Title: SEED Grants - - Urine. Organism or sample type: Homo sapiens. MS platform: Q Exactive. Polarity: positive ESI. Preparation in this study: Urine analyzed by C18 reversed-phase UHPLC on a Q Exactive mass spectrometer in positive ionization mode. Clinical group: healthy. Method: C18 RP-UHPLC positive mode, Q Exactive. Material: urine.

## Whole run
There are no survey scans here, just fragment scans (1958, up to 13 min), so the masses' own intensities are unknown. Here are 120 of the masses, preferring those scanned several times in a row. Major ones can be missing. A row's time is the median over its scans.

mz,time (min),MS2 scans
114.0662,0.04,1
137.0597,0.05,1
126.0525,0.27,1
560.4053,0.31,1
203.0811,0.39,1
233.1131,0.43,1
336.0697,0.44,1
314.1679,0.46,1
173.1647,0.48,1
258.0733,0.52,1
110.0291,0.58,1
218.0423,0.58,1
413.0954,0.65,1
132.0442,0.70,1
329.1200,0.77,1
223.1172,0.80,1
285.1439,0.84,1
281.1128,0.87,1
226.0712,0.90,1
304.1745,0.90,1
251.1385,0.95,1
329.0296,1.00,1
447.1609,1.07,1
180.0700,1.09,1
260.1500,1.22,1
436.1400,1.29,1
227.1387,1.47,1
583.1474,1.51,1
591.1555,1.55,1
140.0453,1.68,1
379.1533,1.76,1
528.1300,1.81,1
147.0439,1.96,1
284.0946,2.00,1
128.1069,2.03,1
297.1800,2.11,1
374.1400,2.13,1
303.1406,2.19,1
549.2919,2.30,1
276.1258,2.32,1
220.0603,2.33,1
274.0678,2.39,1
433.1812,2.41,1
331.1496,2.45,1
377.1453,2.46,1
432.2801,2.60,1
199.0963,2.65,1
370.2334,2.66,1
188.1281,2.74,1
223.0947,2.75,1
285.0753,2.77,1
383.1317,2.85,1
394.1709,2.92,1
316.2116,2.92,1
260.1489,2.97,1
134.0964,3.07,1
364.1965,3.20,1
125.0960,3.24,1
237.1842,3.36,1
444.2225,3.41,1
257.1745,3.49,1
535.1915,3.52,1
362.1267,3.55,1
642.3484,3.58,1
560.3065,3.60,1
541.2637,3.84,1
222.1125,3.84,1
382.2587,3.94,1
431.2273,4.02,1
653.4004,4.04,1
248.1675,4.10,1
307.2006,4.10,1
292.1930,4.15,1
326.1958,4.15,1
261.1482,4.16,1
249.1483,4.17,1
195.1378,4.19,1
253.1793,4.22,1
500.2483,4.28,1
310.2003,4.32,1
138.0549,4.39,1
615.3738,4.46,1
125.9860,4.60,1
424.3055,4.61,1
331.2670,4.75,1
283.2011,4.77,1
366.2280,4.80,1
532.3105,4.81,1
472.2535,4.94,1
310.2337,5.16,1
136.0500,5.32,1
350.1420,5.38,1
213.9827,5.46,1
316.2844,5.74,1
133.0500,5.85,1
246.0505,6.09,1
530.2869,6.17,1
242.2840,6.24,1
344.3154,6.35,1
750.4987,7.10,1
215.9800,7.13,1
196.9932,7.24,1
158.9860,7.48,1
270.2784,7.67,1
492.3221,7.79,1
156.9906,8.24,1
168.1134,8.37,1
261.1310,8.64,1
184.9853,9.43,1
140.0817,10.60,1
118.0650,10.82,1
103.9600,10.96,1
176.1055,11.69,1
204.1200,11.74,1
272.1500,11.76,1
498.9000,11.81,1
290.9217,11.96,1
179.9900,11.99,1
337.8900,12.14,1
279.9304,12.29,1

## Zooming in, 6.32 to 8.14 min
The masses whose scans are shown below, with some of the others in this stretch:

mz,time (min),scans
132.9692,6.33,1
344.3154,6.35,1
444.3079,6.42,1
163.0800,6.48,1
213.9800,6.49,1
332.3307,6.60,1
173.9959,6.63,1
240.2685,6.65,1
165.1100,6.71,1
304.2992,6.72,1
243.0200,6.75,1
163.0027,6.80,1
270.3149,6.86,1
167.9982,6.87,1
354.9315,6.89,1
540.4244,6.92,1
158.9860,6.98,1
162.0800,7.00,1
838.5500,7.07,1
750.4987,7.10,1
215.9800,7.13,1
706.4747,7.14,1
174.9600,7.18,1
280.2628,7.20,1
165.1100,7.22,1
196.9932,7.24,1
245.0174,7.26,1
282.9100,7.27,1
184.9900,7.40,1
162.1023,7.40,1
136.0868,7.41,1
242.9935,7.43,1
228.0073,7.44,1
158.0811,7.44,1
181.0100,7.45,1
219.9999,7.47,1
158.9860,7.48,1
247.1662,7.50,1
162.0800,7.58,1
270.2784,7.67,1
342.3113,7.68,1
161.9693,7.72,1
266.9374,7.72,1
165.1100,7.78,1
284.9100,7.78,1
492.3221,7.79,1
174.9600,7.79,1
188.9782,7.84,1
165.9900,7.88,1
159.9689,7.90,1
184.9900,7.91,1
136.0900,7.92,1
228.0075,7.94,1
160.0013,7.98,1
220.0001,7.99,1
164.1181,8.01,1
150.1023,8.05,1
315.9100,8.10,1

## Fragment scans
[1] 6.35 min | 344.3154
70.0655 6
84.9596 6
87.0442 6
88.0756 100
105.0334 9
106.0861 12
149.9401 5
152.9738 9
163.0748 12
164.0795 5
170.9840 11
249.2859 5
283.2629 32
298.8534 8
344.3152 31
Tentatively N,N-bis(2-hydroxyethyl)hexadecanamide, CCCCCCCCCCCCCCCC(=O)N(CCO)CCO or a related isomer (C20H41NO3, [M+H]+). Confidence 0.50.
Peaks:
m/z 344.3152 C20H42NO3+ (precursor)
m/z 283.2629 C18H35O2+ loss of C2H7NO
m/z 106.0861 C4H12NO2+
m/z 88.0756 C4H10NO+
m/z 87.0442 C4H7O2+
m/z 70.0655 C4H8N+
Candidates for C20H41NO3 [M+H]+, with the chance of each:
N,N-bis(2-hydroxyethyl)hexadecanamide, CCCCCCCCCCCCCCCC(=O)N(CCO)CCO 0.39
2-(2-hydroxyethylamino)ethyl hexadecanoate, CCCCCCCCCCCCCCCC(=O)OCCNCCO (in silico) 0.05
something else 0.56

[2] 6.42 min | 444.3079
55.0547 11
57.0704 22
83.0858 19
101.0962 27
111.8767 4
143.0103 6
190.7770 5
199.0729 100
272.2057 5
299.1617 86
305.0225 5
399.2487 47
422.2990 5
C20H47NO7P+; most likely C20H43O7P as [M+NH4]+. No structure assigned. Confidence 0.88.
Peaks:
m/z 399.2487 C18H40O7P+ loss of C2H7N
m/z 299.1617 C12H28O6P+
m/z 199.0729 C6H16O5P+
m/z 143.0103 C2H8O5P+
m/z 101.0962 C6H13O+
m/z 83.0858 C6H11+
m/z 57.0704 C4H9+
m/z 55.0547 C4H7+

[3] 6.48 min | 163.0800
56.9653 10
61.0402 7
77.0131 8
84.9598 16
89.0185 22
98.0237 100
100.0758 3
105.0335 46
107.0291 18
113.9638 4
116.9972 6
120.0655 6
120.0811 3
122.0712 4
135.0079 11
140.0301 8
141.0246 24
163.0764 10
Unassigned.

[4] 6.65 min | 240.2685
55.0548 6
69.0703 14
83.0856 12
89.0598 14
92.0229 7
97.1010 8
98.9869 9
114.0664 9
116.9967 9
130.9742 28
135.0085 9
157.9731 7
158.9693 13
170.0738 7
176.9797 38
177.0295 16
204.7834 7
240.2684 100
Ion formula probably C16H34N+.

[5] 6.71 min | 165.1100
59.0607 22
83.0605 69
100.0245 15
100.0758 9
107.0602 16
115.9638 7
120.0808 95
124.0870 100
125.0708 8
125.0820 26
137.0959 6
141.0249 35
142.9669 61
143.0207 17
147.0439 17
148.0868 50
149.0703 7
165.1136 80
The ion at 83.0605 would be the monomer if this is a proton-bound dimer. Fragments with one fitting formula: 83.0605 C4H7N2+, 59.0607 C2H7N2+.

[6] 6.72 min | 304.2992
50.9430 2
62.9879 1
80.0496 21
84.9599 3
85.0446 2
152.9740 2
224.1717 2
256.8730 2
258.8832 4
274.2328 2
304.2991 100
Composition C21H38N+; not identified further. A better scan would help confirm this. Confidence 0.98.
Peaks:
m/z 304.2991 C21H38N+ (precursor)
m/z 80.0496 C5H6N+

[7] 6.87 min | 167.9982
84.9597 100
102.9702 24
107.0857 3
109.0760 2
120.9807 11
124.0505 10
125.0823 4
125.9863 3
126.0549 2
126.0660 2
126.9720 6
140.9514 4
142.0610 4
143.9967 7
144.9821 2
Likely inorganic or metal-containing ion. Confidence 0.80.

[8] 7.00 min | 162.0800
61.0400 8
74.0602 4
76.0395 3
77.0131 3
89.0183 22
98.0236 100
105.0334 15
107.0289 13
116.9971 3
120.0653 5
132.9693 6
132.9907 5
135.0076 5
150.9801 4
No annotation.

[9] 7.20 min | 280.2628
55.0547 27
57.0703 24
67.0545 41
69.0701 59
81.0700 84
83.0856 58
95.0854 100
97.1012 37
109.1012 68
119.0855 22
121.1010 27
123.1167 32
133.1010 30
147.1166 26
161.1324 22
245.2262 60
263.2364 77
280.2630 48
A weak lead: FA 18:2 amide, C18H33NO, [M+H]+. Confidence 0.52.
Peaks:
m/z 280.2630 C18H34NO+ (precursor)
m/z 263.2364 C18H31O+ loss of NH3
m/z 245.2262 C18H29+ loss of H2O + NH3
m/z 147.1166 C11H15+
m/z 133.1010 C10H13+
m/z 123.1167 C9H15+
m/z 121.1010 C9H13+
m/z 119.0855 C9H11+
m/z 109.1012 C8H13+
m/z 97.1012 C7H13+
m/z 95.0854 C7H11+
m/z 83.0856 C6H11+
m/z 81.0700 C6H9+
m/z 69.0701 C5H9+
m/z 67.0545 C5H7+
m/z 57.0703 C4H9+
m/z 55.0547 C4H7+

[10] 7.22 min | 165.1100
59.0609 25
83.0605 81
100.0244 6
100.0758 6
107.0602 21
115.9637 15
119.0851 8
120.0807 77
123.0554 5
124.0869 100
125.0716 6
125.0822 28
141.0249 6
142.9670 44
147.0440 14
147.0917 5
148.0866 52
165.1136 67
The ion at 83.0605 would be the monomer if this is a proton-bound dimer. Fragments with one fitting formula: 83.0605 C4H7N2+, 59.0609 C2H7N2+.

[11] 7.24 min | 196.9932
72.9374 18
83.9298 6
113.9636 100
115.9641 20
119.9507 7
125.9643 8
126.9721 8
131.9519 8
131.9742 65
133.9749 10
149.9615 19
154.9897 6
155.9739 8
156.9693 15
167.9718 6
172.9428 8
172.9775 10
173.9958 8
Likely inorganic or metal-containing ion. Confidence 0.80.

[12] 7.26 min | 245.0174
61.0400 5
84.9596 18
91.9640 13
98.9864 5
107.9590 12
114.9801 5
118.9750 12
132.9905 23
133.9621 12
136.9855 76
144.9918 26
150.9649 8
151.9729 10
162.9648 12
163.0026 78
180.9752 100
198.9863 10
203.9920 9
Likely inorganic or metal-containing ion. Confidence 0.80.

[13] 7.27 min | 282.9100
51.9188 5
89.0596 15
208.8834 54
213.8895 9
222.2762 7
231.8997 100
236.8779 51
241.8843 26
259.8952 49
Likely inorganic or metal-containing ion. Confidence 0.80.

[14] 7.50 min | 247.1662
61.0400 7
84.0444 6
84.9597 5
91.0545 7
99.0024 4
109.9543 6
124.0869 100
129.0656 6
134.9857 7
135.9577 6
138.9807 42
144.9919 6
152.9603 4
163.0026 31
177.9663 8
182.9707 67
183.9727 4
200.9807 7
Ion formula probably C12H19N6+. This ion alone may not settle the call. Some main peaks are unassigned, so the spectrum may be mixed.

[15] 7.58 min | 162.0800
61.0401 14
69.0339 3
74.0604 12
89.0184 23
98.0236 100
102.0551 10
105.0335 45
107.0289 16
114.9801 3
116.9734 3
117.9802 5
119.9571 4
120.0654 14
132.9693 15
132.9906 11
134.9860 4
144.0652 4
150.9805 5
Unknown.

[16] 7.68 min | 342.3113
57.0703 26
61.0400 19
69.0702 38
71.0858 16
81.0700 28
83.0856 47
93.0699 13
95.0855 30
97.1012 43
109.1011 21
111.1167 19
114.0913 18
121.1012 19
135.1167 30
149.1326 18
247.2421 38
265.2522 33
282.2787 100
Ranked ion formulas (unconfirmed): C19H40N3O2+ 0.57. Top candidate: [M+H]+ of C19H39N3O2. If C19H40N3O2+: assigned product ions: 282.2787 C18H36NO+, 265.2522 C18H33O+, 247.2421 C18H31+, 149.1326 C11H17+, 135.1167 C10H15+, 121.1012 C9H13+, 114.0913 C6H12NO+, 111.1167 C8H15+, 109.1011 C8H13+, 97.1012 C7H13+, 95.0855 C7H11+, 93.0699 C7H9+, 83.0856 C6H11+, 81.0700 C6H9+, 71.0858 C5H11+, 69.0702 C5H9+, 57.0703 C4H9+.

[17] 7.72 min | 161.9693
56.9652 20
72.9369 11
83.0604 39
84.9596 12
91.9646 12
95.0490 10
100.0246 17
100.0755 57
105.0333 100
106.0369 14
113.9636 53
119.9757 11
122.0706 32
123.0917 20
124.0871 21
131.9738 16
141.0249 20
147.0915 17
No confident match or formula.

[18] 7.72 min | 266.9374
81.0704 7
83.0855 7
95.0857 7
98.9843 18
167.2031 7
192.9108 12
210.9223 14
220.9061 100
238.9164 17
Likely inorganic or metal-containing ion. Confidence 0.80.

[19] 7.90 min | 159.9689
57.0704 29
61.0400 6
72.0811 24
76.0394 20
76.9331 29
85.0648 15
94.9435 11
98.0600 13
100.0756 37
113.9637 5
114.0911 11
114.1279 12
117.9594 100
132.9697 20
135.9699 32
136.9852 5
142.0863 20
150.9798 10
Likely inorganic or metal-containing ion. A better scan would help confirm this. Confidence 0.78.

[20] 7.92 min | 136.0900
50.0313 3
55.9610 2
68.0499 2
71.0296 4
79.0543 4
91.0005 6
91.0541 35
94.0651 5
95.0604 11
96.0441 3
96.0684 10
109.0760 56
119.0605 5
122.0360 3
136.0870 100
Fragments with one fitting formula: 91.0541 C7H7+, 79.0543 C6H7+. Often a marker: 91.0541 (benzyl or tropylium); isomers are possible.

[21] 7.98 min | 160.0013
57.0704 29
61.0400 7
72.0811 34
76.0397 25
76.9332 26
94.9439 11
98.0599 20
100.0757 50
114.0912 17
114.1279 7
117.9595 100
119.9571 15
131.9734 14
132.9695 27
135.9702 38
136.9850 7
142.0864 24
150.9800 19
Fragments with one fitting formula: 76.0397 C2H6NO2+.

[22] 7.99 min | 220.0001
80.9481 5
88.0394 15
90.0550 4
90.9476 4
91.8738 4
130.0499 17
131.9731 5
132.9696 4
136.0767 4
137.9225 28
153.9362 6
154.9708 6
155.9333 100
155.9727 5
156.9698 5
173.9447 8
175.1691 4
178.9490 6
Fragments with one fitting formula: 88.0394 C3H6NO2+.

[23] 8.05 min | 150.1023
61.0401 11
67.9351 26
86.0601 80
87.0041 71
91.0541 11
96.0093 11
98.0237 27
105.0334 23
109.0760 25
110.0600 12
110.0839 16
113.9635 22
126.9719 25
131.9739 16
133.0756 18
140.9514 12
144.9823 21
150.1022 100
Ion formula probably C8H12N3+. This ion alone may not settle the call. Some main peaks are unassigned, so the spectrum may be mixed.

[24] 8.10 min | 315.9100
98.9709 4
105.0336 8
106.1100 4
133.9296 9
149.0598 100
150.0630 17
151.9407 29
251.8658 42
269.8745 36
Likely inorganic or metal-containing ion. Confidence 0.80.

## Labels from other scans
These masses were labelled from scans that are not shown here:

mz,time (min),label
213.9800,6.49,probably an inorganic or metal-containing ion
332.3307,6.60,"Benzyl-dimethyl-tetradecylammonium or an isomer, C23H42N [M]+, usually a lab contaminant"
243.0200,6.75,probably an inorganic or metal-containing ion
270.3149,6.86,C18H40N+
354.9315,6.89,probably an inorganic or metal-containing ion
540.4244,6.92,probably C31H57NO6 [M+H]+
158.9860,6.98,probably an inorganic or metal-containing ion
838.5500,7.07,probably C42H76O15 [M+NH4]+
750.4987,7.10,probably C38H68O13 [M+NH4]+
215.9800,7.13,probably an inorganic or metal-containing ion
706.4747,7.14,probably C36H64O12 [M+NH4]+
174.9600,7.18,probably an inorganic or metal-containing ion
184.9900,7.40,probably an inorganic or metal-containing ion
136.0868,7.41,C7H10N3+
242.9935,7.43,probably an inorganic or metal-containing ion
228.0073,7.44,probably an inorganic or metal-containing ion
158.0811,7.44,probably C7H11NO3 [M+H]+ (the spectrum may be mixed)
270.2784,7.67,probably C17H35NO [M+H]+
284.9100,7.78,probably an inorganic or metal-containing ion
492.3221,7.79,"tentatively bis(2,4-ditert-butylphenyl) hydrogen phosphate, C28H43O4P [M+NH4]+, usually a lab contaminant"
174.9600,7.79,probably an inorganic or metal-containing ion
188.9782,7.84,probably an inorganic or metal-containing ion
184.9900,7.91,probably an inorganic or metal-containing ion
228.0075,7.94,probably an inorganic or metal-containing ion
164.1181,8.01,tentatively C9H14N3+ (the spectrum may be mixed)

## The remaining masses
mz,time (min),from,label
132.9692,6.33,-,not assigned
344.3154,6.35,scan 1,"tentatively N,N-bis(2-hydroxyethyl)hexadecanamide or an isomer, C20H41NO3 [M+H]+, usually a lab contaminant"
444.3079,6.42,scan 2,probably C20H43O7P [M+NH4]+
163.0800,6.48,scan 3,not assigned
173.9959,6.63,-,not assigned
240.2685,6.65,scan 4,tentatively C16H34N+
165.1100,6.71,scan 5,not assigned
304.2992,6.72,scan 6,probably C21H38N+
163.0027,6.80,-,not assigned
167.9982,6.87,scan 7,probably an inorganic or metal-containing ion
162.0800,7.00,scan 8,not assigned
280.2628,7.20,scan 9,"tentatively FA 18:2 amide, C18H33NO [M+H]+"
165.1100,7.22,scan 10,not assigned
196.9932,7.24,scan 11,probably an inorganic or metal-containing ion
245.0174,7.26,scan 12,probably an inorganic or metal-containing ion
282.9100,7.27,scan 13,probably an inorganic or metal-containing ion
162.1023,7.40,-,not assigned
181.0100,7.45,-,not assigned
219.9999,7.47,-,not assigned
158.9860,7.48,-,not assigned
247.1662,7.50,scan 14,tentatively C12H19N6+ (the spectrum may be mixed)
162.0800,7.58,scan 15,not assigned
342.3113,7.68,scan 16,not assigned
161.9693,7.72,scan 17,not assigned
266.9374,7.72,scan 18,probably an inorganic or metal-containing ion
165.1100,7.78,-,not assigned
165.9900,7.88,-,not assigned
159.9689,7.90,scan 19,probably an inorganic or metal-containing ion
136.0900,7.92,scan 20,not assigned
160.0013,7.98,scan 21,not assigned
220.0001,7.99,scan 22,not assigned
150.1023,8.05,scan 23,tentatively C8H12N3+ (the spectrum may be mixed)
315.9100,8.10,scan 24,probably an inorganic or metal-containing ion